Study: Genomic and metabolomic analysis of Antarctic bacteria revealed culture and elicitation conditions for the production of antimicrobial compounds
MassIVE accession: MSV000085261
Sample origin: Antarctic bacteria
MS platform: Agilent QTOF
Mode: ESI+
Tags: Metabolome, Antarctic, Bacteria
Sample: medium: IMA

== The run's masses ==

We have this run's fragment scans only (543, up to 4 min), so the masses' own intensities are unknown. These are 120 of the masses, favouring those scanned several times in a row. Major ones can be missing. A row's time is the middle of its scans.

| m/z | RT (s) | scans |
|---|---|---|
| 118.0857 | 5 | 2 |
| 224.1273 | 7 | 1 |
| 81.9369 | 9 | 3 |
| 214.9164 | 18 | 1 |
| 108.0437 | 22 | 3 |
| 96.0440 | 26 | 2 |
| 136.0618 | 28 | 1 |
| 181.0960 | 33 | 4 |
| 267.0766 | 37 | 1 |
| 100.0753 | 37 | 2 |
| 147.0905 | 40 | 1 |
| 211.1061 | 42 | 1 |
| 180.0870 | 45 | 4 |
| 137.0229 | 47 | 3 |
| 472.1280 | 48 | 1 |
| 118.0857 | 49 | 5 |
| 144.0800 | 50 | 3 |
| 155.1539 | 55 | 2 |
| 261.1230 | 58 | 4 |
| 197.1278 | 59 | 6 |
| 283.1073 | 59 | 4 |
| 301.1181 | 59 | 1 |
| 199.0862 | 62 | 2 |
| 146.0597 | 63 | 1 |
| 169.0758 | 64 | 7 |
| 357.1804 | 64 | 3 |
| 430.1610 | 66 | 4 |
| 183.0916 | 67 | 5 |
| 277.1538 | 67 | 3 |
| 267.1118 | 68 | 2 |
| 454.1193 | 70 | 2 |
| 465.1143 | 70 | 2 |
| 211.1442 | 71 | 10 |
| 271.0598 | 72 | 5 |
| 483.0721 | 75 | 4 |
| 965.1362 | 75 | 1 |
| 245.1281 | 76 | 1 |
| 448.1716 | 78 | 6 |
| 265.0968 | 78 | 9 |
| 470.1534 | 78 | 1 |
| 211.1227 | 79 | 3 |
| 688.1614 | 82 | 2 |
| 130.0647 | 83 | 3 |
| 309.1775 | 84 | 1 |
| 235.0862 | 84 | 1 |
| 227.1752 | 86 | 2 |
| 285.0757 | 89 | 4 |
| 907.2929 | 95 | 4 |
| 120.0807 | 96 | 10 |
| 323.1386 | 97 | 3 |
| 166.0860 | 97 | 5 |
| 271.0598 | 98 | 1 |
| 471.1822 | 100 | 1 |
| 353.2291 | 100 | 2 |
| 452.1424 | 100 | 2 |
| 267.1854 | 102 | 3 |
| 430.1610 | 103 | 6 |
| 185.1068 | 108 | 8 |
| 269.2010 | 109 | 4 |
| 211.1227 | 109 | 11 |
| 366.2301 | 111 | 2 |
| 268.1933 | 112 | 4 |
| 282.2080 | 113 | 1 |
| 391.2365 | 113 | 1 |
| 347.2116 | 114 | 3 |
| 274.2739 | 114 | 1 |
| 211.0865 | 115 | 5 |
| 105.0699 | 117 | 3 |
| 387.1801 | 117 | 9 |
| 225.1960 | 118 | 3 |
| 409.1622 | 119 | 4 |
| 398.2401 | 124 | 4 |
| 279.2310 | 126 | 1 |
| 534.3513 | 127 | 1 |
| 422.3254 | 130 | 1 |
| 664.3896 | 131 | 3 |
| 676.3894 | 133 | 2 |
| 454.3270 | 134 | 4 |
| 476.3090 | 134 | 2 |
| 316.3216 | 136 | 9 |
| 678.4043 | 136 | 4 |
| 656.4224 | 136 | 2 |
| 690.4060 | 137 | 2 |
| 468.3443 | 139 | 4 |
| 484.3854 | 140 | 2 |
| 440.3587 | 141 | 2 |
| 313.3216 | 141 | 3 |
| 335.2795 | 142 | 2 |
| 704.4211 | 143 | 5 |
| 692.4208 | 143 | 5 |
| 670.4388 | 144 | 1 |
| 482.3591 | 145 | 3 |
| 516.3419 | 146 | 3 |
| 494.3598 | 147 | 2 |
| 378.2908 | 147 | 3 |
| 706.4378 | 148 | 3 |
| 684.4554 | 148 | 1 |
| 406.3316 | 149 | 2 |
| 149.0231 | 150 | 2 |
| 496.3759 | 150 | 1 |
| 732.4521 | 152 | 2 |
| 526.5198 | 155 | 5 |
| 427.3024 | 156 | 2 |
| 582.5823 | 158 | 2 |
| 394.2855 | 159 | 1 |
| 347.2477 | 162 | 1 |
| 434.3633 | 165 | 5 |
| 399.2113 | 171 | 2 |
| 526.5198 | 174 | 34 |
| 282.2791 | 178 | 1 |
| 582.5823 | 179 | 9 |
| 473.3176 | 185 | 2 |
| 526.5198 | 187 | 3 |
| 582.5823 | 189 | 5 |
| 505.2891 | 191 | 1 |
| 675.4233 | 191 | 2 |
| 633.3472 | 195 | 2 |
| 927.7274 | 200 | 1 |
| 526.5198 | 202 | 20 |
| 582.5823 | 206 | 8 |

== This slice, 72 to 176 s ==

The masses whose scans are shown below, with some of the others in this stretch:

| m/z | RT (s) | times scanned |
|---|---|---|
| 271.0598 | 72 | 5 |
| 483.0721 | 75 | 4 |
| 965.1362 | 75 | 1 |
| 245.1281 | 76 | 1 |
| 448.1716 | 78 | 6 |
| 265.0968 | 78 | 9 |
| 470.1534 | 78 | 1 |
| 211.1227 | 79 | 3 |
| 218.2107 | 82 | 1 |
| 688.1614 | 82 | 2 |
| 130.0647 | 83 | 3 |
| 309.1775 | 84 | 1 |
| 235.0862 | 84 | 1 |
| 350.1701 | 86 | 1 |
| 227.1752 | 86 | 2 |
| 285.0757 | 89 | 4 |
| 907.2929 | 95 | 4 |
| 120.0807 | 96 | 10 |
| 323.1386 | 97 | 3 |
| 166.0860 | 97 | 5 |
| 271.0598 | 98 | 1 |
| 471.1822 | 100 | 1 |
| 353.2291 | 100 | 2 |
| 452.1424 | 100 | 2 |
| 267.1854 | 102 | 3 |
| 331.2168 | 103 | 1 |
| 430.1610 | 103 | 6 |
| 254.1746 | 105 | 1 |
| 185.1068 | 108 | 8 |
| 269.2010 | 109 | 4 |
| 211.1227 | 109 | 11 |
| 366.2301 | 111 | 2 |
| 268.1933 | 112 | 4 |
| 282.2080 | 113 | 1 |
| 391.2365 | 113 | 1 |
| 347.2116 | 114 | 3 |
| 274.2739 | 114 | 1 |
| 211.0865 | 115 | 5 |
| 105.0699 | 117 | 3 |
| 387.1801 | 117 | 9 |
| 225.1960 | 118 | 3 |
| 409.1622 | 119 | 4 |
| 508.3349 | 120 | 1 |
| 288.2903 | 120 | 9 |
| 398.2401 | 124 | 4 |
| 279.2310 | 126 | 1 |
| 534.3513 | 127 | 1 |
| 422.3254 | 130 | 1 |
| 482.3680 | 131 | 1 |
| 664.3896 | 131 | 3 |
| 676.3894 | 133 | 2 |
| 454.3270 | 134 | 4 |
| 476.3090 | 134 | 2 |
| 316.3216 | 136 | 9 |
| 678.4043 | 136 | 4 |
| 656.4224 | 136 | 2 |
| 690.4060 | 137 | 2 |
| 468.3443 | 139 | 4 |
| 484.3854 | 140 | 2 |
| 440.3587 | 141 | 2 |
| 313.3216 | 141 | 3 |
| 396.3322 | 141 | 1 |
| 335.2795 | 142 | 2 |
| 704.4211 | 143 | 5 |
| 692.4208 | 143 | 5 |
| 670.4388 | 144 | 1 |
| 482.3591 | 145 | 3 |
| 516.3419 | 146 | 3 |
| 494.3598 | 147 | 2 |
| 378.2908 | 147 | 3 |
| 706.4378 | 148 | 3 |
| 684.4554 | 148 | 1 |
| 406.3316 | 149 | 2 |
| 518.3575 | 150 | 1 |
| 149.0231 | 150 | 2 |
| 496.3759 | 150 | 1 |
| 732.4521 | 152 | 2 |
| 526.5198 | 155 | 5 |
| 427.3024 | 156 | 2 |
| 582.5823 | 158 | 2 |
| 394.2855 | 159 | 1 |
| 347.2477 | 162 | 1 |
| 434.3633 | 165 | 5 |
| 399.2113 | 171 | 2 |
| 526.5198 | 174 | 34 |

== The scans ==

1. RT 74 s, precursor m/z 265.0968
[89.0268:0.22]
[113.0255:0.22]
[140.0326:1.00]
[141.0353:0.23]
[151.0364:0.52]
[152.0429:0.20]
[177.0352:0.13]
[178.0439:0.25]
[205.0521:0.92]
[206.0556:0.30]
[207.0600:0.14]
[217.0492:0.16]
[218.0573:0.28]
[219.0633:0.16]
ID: Ion formula C16H13N2O2+; adduct and structure open. This scan alone may not settle the call. Much of the strong signal is not assigned to this ion.

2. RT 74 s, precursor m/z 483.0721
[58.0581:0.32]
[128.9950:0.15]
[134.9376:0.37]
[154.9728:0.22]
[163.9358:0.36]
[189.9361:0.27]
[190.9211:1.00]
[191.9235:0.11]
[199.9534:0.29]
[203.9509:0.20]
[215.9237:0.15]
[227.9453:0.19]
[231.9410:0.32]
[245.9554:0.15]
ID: Reads as inorganic or metal-containing ion.

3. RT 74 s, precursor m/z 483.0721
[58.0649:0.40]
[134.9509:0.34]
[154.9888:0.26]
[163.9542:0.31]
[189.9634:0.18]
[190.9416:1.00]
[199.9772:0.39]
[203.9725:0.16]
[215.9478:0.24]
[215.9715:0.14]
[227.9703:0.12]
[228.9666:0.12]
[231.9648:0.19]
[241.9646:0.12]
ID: Reads as inorganic or metal-containing ion.

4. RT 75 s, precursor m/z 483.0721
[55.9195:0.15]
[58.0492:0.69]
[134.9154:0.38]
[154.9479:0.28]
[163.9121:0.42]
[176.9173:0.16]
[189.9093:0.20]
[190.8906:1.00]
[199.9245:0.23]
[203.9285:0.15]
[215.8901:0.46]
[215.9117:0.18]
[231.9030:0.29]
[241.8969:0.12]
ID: Reads as inorganic or metal-containing ion.

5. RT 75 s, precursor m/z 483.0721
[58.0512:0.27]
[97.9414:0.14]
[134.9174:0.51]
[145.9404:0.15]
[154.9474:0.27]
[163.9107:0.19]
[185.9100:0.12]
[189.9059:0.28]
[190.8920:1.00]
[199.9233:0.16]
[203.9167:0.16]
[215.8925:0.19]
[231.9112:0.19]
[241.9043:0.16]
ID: Reads as inorganic or metal-containing ion.

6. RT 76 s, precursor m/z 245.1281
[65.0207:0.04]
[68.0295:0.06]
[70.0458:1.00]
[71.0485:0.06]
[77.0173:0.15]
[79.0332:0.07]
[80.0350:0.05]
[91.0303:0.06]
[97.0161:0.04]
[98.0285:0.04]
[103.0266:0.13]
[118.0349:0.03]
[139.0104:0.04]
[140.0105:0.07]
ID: Best ion formula, uncertain: C14H17N2O2+. This scan alone may not settle the call. Much of the strong signal is not assigned to this ion.

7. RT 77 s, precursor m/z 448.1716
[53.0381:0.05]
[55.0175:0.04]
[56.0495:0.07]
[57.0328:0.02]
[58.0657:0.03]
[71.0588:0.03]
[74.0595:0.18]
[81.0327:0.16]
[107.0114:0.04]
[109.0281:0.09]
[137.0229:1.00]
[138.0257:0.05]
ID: Fragments with one fitting formula: 74.0595 C3H8NO+, 56.0495 C3H6N+. Formula candidates: C21H26N3O8+, score 0.12. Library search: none.

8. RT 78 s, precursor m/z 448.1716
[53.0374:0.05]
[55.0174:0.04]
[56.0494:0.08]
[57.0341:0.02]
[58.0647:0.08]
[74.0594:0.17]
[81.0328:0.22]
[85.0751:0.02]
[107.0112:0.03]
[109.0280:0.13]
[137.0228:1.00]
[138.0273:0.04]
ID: Fragments with one fitting formula: 74.0594 C3H8NO+, 58.0647 C3H8N+, 56.0494 C3H6N+. Formula candidates: C24H27NNaO6+, score 0.15. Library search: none.

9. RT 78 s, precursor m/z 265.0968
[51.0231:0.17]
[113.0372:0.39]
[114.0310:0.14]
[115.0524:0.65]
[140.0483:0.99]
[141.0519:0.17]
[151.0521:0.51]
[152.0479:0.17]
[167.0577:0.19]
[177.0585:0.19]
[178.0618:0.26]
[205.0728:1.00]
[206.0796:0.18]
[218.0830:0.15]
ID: Likely formula C16H12N2O2 ([M+H]+, ion C16H13N2O2+).
Chance of each structure for C16H12N2O2 [M+H]+:
Perlolyrine, OCc1ccc(-c2nccc3c2[nH]c2ccccc23)o1, p=21%
2-(1H-indolizino[8,7-b]indol-2-yl)acetic acid, O=C(O)CC1=Cn2ccc3c4ccccc4nc-3c2C1, p=7%
[2-(9H-pyrido[3,4-b]indol-1-yl)furan-3-yl]methanol, OCc1ccoc1-c1nccc2c1[nH]c1ccccc12, p=3%
other, p=69%
Peak formulas, by exact mass:
51.0231 C4H3+
113.0372 C9H5+
115.0524 C9H7+
140.0483 C10H6N+
151.0521 C12H7+
152.0479 C11H6N+

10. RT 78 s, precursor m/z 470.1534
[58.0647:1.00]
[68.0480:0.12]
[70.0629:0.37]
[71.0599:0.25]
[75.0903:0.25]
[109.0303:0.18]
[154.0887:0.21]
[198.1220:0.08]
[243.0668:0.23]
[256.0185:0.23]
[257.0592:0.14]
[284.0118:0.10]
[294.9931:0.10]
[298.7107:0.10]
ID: Fragments with one fitting formula: 75.0903 C3H11N2+, 71.0599 C3H7N2+, 58.0647 C3H8N+. No confident formula. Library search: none.

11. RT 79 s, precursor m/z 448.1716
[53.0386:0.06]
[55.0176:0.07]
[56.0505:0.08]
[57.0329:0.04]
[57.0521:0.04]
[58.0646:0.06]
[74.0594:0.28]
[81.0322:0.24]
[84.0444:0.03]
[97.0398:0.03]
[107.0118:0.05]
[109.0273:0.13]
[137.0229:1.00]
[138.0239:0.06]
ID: Fragments with one fitting formula: 74.0594 C3H8NO+, 58.0646 C3H8N+, 56.0505 C3H6N+, 55.0176 C3H3O+, 53.0386 C4H5+. Formula candidates: C19H31NO9P+, score 0.26. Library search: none.

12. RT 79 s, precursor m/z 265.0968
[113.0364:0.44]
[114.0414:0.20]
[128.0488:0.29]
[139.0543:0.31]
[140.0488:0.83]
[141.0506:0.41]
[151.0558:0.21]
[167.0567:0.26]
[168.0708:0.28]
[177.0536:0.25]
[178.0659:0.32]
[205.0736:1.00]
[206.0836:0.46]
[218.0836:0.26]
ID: Likely formula C16H12N2O2 ([M+H]+, ion C16H13N2O2+).
Chance of each structure for C16H12N2O2 [M+H]+:
Perlolyrine, OCc1ccc(-c2nccc3c2[nH]c2ccccc23)o1, p=47%
OCc1ccc(-c2nccc3[nH]c4ccccc4c23)o1, p=3%
other, p=50%
Peak formulas, by exact mass:
128.0488 C9H6N+
139.0543 C11H7+
140.0488 C10H6N+
178.0659 C13H8N+
205.0736 C14H9N2+

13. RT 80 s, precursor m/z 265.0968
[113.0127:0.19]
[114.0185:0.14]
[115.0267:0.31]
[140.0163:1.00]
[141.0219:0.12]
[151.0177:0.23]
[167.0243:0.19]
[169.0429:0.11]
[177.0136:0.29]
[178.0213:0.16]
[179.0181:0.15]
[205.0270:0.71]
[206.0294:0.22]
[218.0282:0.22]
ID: Best ion formula, uncertain: C16H13N2O2+. This scan alone may not settle the call. Much of the strong signal is not assigned to this ion.

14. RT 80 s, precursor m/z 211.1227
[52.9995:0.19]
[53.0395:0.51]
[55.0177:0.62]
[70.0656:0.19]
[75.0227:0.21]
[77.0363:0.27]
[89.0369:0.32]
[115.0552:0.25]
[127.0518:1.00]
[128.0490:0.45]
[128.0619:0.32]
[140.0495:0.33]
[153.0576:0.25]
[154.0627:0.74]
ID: Ion formula C14H15N2+; adduct and structure open. This scan alone may not settle the call. Much of the strong signal is not assigned to this ion.

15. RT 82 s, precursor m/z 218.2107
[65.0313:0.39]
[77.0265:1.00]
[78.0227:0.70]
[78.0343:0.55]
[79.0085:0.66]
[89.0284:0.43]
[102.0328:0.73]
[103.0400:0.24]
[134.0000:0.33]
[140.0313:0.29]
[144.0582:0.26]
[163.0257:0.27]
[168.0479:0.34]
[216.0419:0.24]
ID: Best ion formula, uncertain: C12H28NO2+. This scan alone may not settle the call. Much of the strong signal is not assigned to this ion.

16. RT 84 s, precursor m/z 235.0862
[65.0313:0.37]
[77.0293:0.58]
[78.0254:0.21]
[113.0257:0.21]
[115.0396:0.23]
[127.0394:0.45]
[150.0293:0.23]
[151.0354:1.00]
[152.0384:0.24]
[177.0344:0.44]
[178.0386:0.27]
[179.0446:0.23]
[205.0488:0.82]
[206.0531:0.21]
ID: Best ion formula, uncertain: C15H11N2O+. This scan alone may not settle the call. Much of the strong signal is not assigned to this ion.

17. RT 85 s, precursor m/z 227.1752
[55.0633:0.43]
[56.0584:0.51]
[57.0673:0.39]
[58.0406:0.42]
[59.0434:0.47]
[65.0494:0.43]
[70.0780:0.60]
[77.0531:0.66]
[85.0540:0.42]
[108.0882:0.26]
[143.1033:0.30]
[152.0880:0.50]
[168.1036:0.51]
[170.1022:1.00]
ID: Best ion formula, uncertain: C12H23N2O2+. This scan alone may not settle the call. Much of the strong signal is not assigned to this ion.

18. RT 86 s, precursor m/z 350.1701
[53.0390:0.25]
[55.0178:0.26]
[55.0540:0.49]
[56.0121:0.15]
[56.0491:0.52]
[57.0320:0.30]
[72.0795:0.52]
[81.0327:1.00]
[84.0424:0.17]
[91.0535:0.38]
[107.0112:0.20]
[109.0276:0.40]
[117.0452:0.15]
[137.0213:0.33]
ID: Fragments with one fitting formula: 72.0795 C4H10N+, 57.0320 C3H5O+, 56.0491 C3H6N+, 56.0121 C2H2NO+, 55.0540 C4H7+, 55.0178 C3H3O+, 53.0390 C4H5+. Formula candidates: C17H24N3O5+, score 0.30. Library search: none.

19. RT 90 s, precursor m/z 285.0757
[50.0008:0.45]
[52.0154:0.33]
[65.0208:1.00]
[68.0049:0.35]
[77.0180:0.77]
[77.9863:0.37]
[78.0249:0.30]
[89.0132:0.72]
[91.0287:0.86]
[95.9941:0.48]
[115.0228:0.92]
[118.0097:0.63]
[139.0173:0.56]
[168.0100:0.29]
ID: Ion formula C16H13O5+; adduct and structure open. This scan alone may not settle the call. Much of the strong signal is not assigned to this ion.

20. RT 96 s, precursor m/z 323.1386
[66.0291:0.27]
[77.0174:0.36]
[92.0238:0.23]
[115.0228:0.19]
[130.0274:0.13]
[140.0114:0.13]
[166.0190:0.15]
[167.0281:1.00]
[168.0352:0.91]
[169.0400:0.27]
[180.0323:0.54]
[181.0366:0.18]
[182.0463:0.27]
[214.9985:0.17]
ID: Best ion formula, uncertain: C19H19N2O3+. Another ion of the same compound would help confirm this. Much of the strong signal is not assigned to this ion.

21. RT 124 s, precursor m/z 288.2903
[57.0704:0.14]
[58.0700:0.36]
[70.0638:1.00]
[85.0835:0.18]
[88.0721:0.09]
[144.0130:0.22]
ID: Ion formula C17H38NO2+; adduct and structure open. Class: Fatty Acyls.
Peak formulas, by exact mass:
57.0704 C4H9+

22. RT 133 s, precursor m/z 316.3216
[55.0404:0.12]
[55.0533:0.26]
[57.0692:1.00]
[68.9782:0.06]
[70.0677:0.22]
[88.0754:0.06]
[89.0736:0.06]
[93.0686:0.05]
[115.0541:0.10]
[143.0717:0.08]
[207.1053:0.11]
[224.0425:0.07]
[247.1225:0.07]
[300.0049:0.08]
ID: Ion formula C19H42NO2+; adduct and structure open.
Chance of each structure for C19H41NO2 [M+H]+:
2-[2-hydroxyethyl(pentadecyl)amino]ethanol, CCCCCCCCCCCCCCCN(CCO)CCO, p=26%
other, p=74%
Peak formulas, by exact mass:
55.0533 C4H7+
57.0692 C4H9+
88.0754 C4H10NO+
93.0686 C7H9+

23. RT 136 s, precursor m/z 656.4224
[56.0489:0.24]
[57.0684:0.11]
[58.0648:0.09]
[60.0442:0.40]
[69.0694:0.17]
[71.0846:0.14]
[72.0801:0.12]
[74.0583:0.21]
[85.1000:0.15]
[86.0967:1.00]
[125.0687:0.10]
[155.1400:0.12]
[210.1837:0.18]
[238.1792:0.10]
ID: Likely formula C32H57N5O9 ([M+H]+, ion C32H58N5O9+).
Chance of each structure for C32H57N5O9 [M+H]+:
CCCCCCCCCC(=O)NC1C(=O)NC(CO)C(=O)NC(CO)C(=O)NC(C(C)CC)C(=O)NC(C(C)CC)C(=O)OC1C (in silico), p=10%
other, p=90%
Peak formulas, by exact mass:
56.0489 C3H6N+
57.0684 C4H9+
58.0648 C3H8N+
60.0442 C2H6NO+
69.0694 C5H9+
71.0846 C5H11+
72.0801 C4H10N+
85.1000 C6H13+
86.0967 C5H12N+
210.1837 C13H24NO+
238.1792 C14H24NO2+

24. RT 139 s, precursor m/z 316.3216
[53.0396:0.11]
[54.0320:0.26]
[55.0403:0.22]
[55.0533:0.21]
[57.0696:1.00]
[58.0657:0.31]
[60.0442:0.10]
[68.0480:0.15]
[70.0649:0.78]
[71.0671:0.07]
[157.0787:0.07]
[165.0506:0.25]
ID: Ion formula C19H42NO2+; adduct and structure open.
Chance of each structure for C19H41NO2 [M+H]+:
2-[2-hydroxyethyl(pentadecyl)amino]ethanol, CCCCCCCCCCCCCCCN(CCO)CCO, p=26%
other, p=74%
Peak formulas, by exact mass:
53.0396 C4H5+
54.0320 C3H4N+
55.0533 C4H7+
57.0696 C4H9+
58.0657 C3H8N+
60.0442 C2H6NO+
68.0480 C4H6N+
70.0649 C4H8N+

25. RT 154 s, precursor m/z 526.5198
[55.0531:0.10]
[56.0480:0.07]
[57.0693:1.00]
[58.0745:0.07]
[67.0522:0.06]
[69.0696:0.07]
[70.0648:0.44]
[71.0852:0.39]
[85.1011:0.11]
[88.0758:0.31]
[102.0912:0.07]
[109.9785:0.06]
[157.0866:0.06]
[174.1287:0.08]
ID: Ion formula C33H68NO3+; adduct and structure open.
Peak formulas, by exact mass:
55.0531 C4H7+
57.0693 C4H9+
69.0696 C5H9+
71.0852 C5H11+
85.1011 C6H13+
157.0866 C8H13O3+

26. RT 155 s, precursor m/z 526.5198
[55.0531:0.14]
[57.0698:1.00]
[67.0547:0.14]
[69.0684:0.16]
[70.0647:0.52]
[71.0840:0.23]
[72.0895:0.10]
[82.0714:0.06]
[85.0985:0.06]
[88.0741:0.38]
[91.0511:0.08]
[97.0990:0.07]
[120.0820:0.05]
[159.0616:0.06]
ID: Ion formula C33H68NO3+; adduct and structure open.
Peak formulas, by exact mass:
55.0531 C4H7+
57.0698 C4H9+
67.0547 C5H7+
69.0684 C5H9+
71.0840 C5H11+

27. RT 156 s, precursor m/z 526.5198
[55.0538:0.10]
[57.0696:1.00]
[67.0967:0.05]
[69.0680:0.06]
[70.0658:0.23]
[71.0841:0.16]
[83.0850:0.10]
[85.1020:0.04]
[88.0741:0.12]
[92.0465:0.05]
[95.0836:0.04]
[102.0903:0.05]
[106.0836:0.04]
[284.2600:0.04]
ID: Ion formula C33H68NO3+; adduct and structure open.
Peak formulas, by exact mass:
55.0538 C4H7+
57.0696 C4H9+
71.0841 C5H11+
83.0850 C6H11+

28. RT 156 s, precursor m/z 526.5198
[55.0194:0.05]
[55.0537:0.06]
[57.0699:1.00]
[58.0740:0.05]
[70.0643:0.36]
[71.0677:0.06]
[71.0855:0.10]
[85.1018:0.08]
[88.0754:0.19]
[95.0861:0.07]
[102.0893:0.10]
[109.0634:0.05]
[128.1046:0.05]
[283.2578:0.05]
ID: Ion formula C33H68NO3+; adduct and structure open.
Peak formulas, by exact mass:
55.0537 C4H7+
57.0699 C4H9+
71.0855 C5H11+
85.1018 C6H13+
95.0861 C7H11+
109.0634 C7H9O+

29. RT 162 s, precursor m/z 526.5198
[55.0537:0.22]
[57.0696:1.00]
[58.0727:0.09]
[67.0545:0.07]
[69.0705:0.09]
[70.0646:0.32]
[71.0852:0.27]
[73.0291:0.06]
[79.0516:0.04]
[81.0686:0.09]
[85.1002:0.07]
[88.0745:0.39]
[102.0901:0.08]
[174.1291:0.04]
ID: Ion formula C33H68NO3+; adduct and structure open.
Peak formulas, by exact mass:
55.0537 C4H7+
57.0696 C4H9+
67.0545 C5H7+
69.0705 C5H9+
71.0852 C5H11+
73.0291 C3H5O2+
81.0686 C6H9+
85.1002 C6H13+

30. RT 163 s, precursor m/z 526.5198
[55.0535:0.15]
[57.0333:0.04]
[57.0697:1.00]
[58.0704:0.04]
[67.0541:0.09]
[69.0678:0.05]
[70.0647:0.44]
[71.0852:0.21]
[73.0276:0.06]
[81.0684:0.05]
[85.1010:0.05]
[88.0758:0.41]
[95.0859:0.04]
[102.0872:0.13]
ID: Ion formula C33H68NO3+; adduct and structure open.
Peak formulas, by exact mass:
55.0535 C4H7+
57.0333 C3H5O+
57.0697 C4H9+
67.0541 C5H7+
71.0852 C5H11+
73.0276 C3H5O2+
81.0684 C6H9+
85.1010 C6H13+
95.0859 C7H11+

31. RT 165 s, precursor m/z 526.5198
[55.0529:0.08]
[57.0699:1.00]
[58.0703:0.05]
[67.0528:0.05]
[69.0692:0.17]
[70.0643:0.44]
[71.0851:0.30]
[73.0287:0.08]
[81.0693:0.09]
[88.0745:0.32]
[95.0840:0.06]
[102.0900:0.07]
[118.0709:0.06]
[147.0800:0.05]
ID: Ion formula C33H68NO3+; adduct and structure open.
Peak formulas, by exact mass:
55.0529 C4H7+
57.0699 C4H9+
67.0528 C5H7+
69.0692 C5H9+
71.0851 C5H11+
73.0287 C3H5O2+
81.0693 C6H9+
95.0840 C7H11+

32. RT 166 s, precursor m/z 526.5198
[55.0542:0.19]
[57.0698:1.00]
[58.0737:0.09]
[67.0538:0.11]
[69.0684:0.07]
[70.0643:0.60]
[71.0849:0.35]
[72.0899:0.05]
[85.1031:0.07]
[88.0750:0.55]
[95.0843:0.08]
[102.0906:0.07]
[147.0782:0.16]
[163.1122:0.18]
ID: Ion formula C33H68NO3+; adduct and structure open.
Peak formulas, by exact mass:
55.0542 C4H7+
57.0698 C4H9+
67.0538 C5H7+
69.0684 C5H9+
71.0849 C5H11+
95.0843 C7H11+
163.1122 C11H15O+

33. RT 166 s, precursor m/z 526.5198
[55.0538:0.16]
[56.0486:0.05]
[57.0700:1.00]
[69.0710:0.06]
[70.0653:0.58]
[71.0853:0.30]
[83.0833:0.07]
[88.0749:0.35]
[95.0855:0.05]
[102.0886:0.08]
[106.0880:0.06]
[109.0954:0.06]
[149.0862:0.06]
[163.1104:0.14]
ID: Ion formula C33H68NO3+; adduct and structure open.
Peak formulas, by exact mass:
55.0538 C4H7+
57.0700 C4H9+
69.0710 C5H9+
71.0853 C5H11+
95.0855 C7H11+
163.1104 C11H15O+

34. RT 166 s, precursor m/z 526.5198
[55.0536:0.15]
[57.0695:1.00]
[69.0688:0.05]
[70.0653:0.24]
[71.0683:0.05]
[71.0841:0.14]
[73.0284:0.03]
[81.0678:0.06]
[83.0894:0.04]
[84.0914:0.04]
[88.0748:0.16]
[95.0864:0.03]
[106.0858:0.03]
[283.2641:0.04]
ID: Ion formula C33H68NO3+; adduct and structure open.
Peak formulas, by exact mass:
55.0536 C4H7+
57.0695 C4H9+
69.0688 C5H9+
71.0841 C5H11+

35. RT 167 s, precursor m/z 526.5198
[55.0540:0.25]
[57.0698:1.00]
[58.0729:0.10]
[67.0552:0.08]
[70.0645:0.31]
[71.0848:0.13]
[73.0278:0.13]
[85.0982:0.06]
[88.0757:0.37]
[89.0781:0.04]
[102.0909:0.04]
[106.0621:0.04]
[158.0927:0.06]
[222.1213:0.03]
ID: Ion formula C33H68NO3+; adduct and structure open.
Peak formulas, by exact mass:
55.0540 C4H7+
57.0698 C4H9+
67.0552 C5H7+
71.0848 C5H11+
73.0278 C3H5O2+

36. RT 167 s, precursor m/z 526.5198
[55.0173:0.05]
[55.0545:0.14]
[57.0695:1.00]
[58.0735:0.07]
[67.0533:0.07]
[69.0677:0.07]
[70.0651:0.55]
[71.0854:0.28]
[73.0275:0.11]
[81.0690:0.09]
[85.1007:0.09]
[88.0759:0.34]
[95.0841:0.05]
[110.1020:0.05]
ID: Ion formula C33H68NO3+; adduct and structure open.
Peak formulas, by exact mass:
55.0173 C3H3O+
55.0545 C4H7+
57.0695 C4H9+
67.0533 C5H7+
71.0854 C5H11+
73.0275 C3H5O2+
81.0690 C6H9+
85.1007 C6H13+
95.0841 C7H11+

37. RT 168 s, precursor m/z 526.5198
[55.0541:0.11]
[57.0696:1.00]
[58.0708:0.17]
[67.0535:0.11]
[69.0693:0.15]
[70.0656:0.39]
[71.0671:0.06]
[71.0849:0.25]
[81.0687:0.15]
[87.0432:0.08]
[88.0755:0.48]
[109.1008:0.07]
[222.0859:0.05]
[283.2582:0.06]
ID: Ion formula C33H68NO3+; adduct and structure open.
Peak formulas, by exact mass:
55.0541 C4H7+
57.0696 C4H9+
67.0535 C5H7+
69.0693 C5H9+
71.0849 C5H11+
81.0687 C6H9+
87.0432 C4H7O2+
109.1008 C8H13+

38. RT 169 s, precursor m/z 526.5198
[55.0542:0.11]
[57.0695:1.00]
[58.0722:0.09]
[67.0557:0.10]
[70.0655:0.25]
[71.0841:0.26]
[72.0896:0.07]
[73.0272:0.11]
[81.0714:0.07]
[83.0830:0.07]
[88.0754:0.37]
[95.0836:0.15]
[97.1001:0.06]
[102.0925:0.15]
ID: Ion formula C33H68NO3+; adduct and structure open.
Peak formulas, by exact mass:
55.0542 C4H7+
57.0695 C4H9+
71.0841 C5H11+
73.0272 C3H5O2+
95.0836 C7H11+
97.1001 C7H13+

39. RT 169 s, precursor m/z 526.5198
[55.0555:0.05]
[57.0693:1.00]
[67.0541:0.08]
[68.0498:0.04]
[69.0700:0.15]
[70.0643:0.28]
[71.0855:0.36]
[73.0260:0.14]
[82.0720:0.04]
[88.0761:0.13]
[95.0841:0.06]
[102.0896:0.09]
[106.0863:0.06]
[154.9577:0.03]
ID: Ion formula C33H68NO3+; adduct and structure open.
Peak formulas, by exact mass:
55.0555 C4H7+
57.0693 C4H9+
67.0541 C5H7+
69.0700 C5H9+
71.0855 C5H11+
95.0841 C7H11+

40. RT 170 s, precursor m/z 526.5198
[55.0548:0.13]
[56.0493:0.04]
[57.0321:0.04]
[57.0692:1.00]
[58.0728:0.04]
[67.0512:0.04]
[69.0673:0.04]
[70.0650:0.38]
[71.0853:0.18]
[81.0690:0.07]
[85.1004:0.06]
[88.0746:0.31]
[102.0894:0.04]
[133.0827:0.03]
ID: Ion formula C33H68NO3+; adduct and structure open.
Peak formulas, by exact mass:
55.0548 C4H7+
57.0692 C4H9+
71.0853 C5H11+
81.0690 C6H9+
85.1004 C6H13+

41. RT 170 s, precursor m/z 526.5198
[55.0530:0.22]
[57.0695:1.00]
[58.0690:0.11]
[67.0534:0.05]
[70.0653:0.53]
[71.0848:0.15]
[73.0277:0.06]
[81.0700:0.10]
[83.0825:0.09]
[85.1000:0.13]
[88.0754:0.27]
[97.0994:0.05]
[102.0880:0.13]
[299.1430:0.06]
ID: Ion formula C33H68NO3+; adduct and structure open.
Peak formulas, by exact mass:
55.0530 C4H7+
57.0695 C4H9+
67.0534 C5H7+
71.0848 C5H11+
73.0277 C3H5O2+
81.0700 C6H9+
85.1000 C6H13+
97.0994 C7H13+

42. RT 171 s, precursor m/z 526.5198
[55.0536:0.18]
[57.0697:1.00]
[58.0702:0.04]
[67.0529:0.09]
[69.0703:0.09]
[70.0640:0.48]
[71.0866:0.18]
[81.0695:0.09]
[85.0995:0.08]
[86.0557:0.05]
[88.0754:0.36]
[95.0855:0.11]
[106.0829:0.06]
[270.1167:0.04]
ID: Ion formula C33H68NO3+; adduct and structure open.
Peak formulas, by exact mass:
55.0536 C4H7+
57.0697 C4H9+
67.0529 C5H7+
69.0703 C5H9+
71.0866 C5H11+
81.0695 C6H9+
85.0995 C6H13+
95.0855 C7H11+

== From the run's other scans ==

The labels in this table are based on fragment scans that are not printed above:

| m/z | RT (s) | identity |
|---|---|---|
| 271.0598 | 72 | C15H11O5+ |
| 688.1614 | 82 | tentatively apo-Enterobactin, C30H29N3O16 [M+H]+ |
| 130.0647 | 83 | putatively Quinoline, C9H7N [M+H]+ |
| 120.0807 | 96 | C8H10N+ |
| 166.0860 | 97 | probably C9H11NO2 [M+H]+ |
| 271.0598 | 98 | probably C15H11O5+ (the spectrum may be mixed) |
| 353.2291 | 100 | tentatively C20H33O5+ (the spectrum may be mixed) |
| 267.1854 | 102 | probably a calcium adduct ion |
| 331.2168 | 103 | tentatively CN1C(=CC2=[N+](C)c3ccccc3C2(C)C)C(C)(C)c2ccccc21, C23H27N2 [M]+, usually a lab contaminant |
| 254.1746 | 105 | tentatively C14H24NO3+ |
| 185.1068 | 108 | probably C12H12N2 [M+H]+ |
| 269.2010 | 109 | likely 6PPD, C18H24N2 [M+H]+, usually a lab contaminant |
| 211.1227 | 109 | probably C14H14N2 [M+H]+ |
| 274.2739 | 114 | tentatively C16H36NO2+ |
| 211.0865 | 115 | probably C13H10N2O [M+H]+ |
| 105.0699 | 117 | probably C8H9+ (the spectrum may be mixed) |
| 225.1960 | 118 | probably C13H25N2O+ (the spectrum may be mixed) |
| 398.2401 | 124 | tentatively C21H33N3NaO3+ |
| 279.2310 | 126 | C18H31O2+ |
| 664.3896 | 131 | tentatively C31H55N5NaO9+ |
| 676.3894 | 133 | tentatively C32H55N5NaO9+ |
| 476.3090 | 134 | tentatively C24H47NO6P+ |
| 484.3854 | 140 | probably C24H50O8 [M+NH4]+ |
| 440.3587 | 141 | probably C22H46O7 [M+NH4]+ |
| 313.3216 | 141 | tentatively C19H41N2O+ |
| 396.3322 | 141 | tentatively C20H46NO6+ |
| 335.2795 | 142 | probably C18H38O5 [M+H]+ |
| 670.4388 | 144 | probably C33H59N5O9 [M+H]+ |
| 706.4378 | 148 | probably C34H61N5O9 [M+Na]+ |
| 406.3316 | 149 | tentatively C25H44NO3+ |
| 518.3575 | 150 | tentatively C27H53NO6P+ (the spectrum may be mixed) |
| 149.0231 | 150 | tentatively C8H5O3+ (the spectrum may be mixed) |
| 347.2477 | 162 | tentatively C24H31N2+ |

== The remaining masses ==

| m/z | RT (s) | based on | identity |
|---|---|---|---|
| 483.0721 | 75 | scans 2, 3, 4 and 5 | probably an inorganic or metal-containing ion |
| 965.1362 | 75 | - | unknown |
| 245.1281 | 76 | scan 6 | tentatively C14H17N2O2+ (the spectrum may be mixed) |
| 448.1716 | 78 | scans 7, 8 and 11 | unknown |
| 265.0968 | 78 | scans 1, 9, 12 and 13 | probably C16H12N2O2 [M+H]+ |
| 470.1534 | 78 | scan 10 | unknown |
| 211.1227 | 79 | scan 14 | probably C14H15N2+ (the spectrum may be mixed) |
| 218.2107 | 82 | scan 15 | tentatively C12H28NO2+ (the spectrum may be mixed) |
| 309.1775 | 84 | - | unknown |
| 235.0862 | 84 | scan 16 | tentatively C15H11N2O+ (the spectrum may be mixed) |
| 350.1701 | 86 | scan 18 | unknown |
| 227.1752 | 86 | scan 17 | tentatively C12H23N2O2+ (the spectrum may be mixed) |
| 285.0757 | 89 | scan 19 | probably C16H13O5+ (the spectrum may be mixed) |
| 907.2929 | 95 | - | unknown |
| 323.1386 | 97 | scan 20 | tentatively C19H19N2O3+ (the spectrum may be mixed) |
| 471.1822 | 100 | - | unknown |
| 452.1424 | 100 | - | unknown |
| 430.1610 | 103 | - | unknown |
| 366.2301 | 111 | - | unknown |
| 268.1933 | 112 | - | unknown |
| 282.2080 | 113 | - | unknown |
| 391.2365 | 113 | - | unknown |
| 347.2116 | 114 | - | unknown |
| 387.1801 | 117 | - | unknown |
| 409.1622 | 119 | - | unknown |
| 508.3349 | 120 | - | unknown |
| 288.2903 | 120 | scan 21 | C17H38NO2+ |
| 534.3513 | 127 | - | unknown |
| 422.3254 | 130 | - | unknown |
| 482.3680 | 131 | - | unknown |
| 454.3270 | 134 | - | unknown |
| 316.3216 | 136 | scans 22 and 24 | C19H42NO2+ |
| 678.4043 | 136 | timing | probably [M+Na]+ of the molecule that gives 656.4224 (C32H57N5O9) |
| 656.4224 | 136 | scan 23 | probably C32H57N5O9 [M+H]+ |
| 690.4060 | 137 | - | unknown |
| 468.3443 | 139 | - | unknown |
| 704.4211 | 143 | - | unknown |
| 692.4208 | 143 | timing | probably [M+Na]+ of the molecule that gives 670.4388 (C33H59N5O9) |
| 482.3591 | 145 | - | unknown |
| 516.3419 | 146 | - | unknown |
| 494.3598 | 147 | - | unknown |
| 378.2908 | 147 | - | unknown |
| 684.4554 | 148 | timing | probably [M+H]+ of the molecule that gives 706.4378 (C34H61N5O9) |
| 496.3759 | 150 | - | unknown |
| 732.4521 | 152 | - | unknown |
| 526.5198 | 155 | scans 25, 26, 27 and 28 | C33H68NO3+ |
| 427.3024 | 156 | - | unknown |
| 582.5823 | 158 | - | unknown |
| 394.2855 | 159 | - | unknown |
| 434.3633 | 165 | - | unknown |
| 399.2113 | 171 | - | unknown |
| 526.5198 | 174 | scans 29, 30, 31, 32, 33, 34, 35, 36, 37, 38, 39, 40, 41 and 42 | C33H68NO3+ |

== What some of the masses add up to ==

- At 136 s, 2 masses probably come from one molecule, C32H57N5O9: 656.4224 [M+H]+ and 678.4043 [M+Na]+.
- At 144 s, 2 masses probably come from one molecule, C33H59N5O9: 670.4388 [M+H]+ and 692.4208 [M+Na]+.
- At 148 s, 2 masses probably come from one molecule, C34H61N5O9: 706.4378 [M+Na]+ and 684.4554 [M+H]+.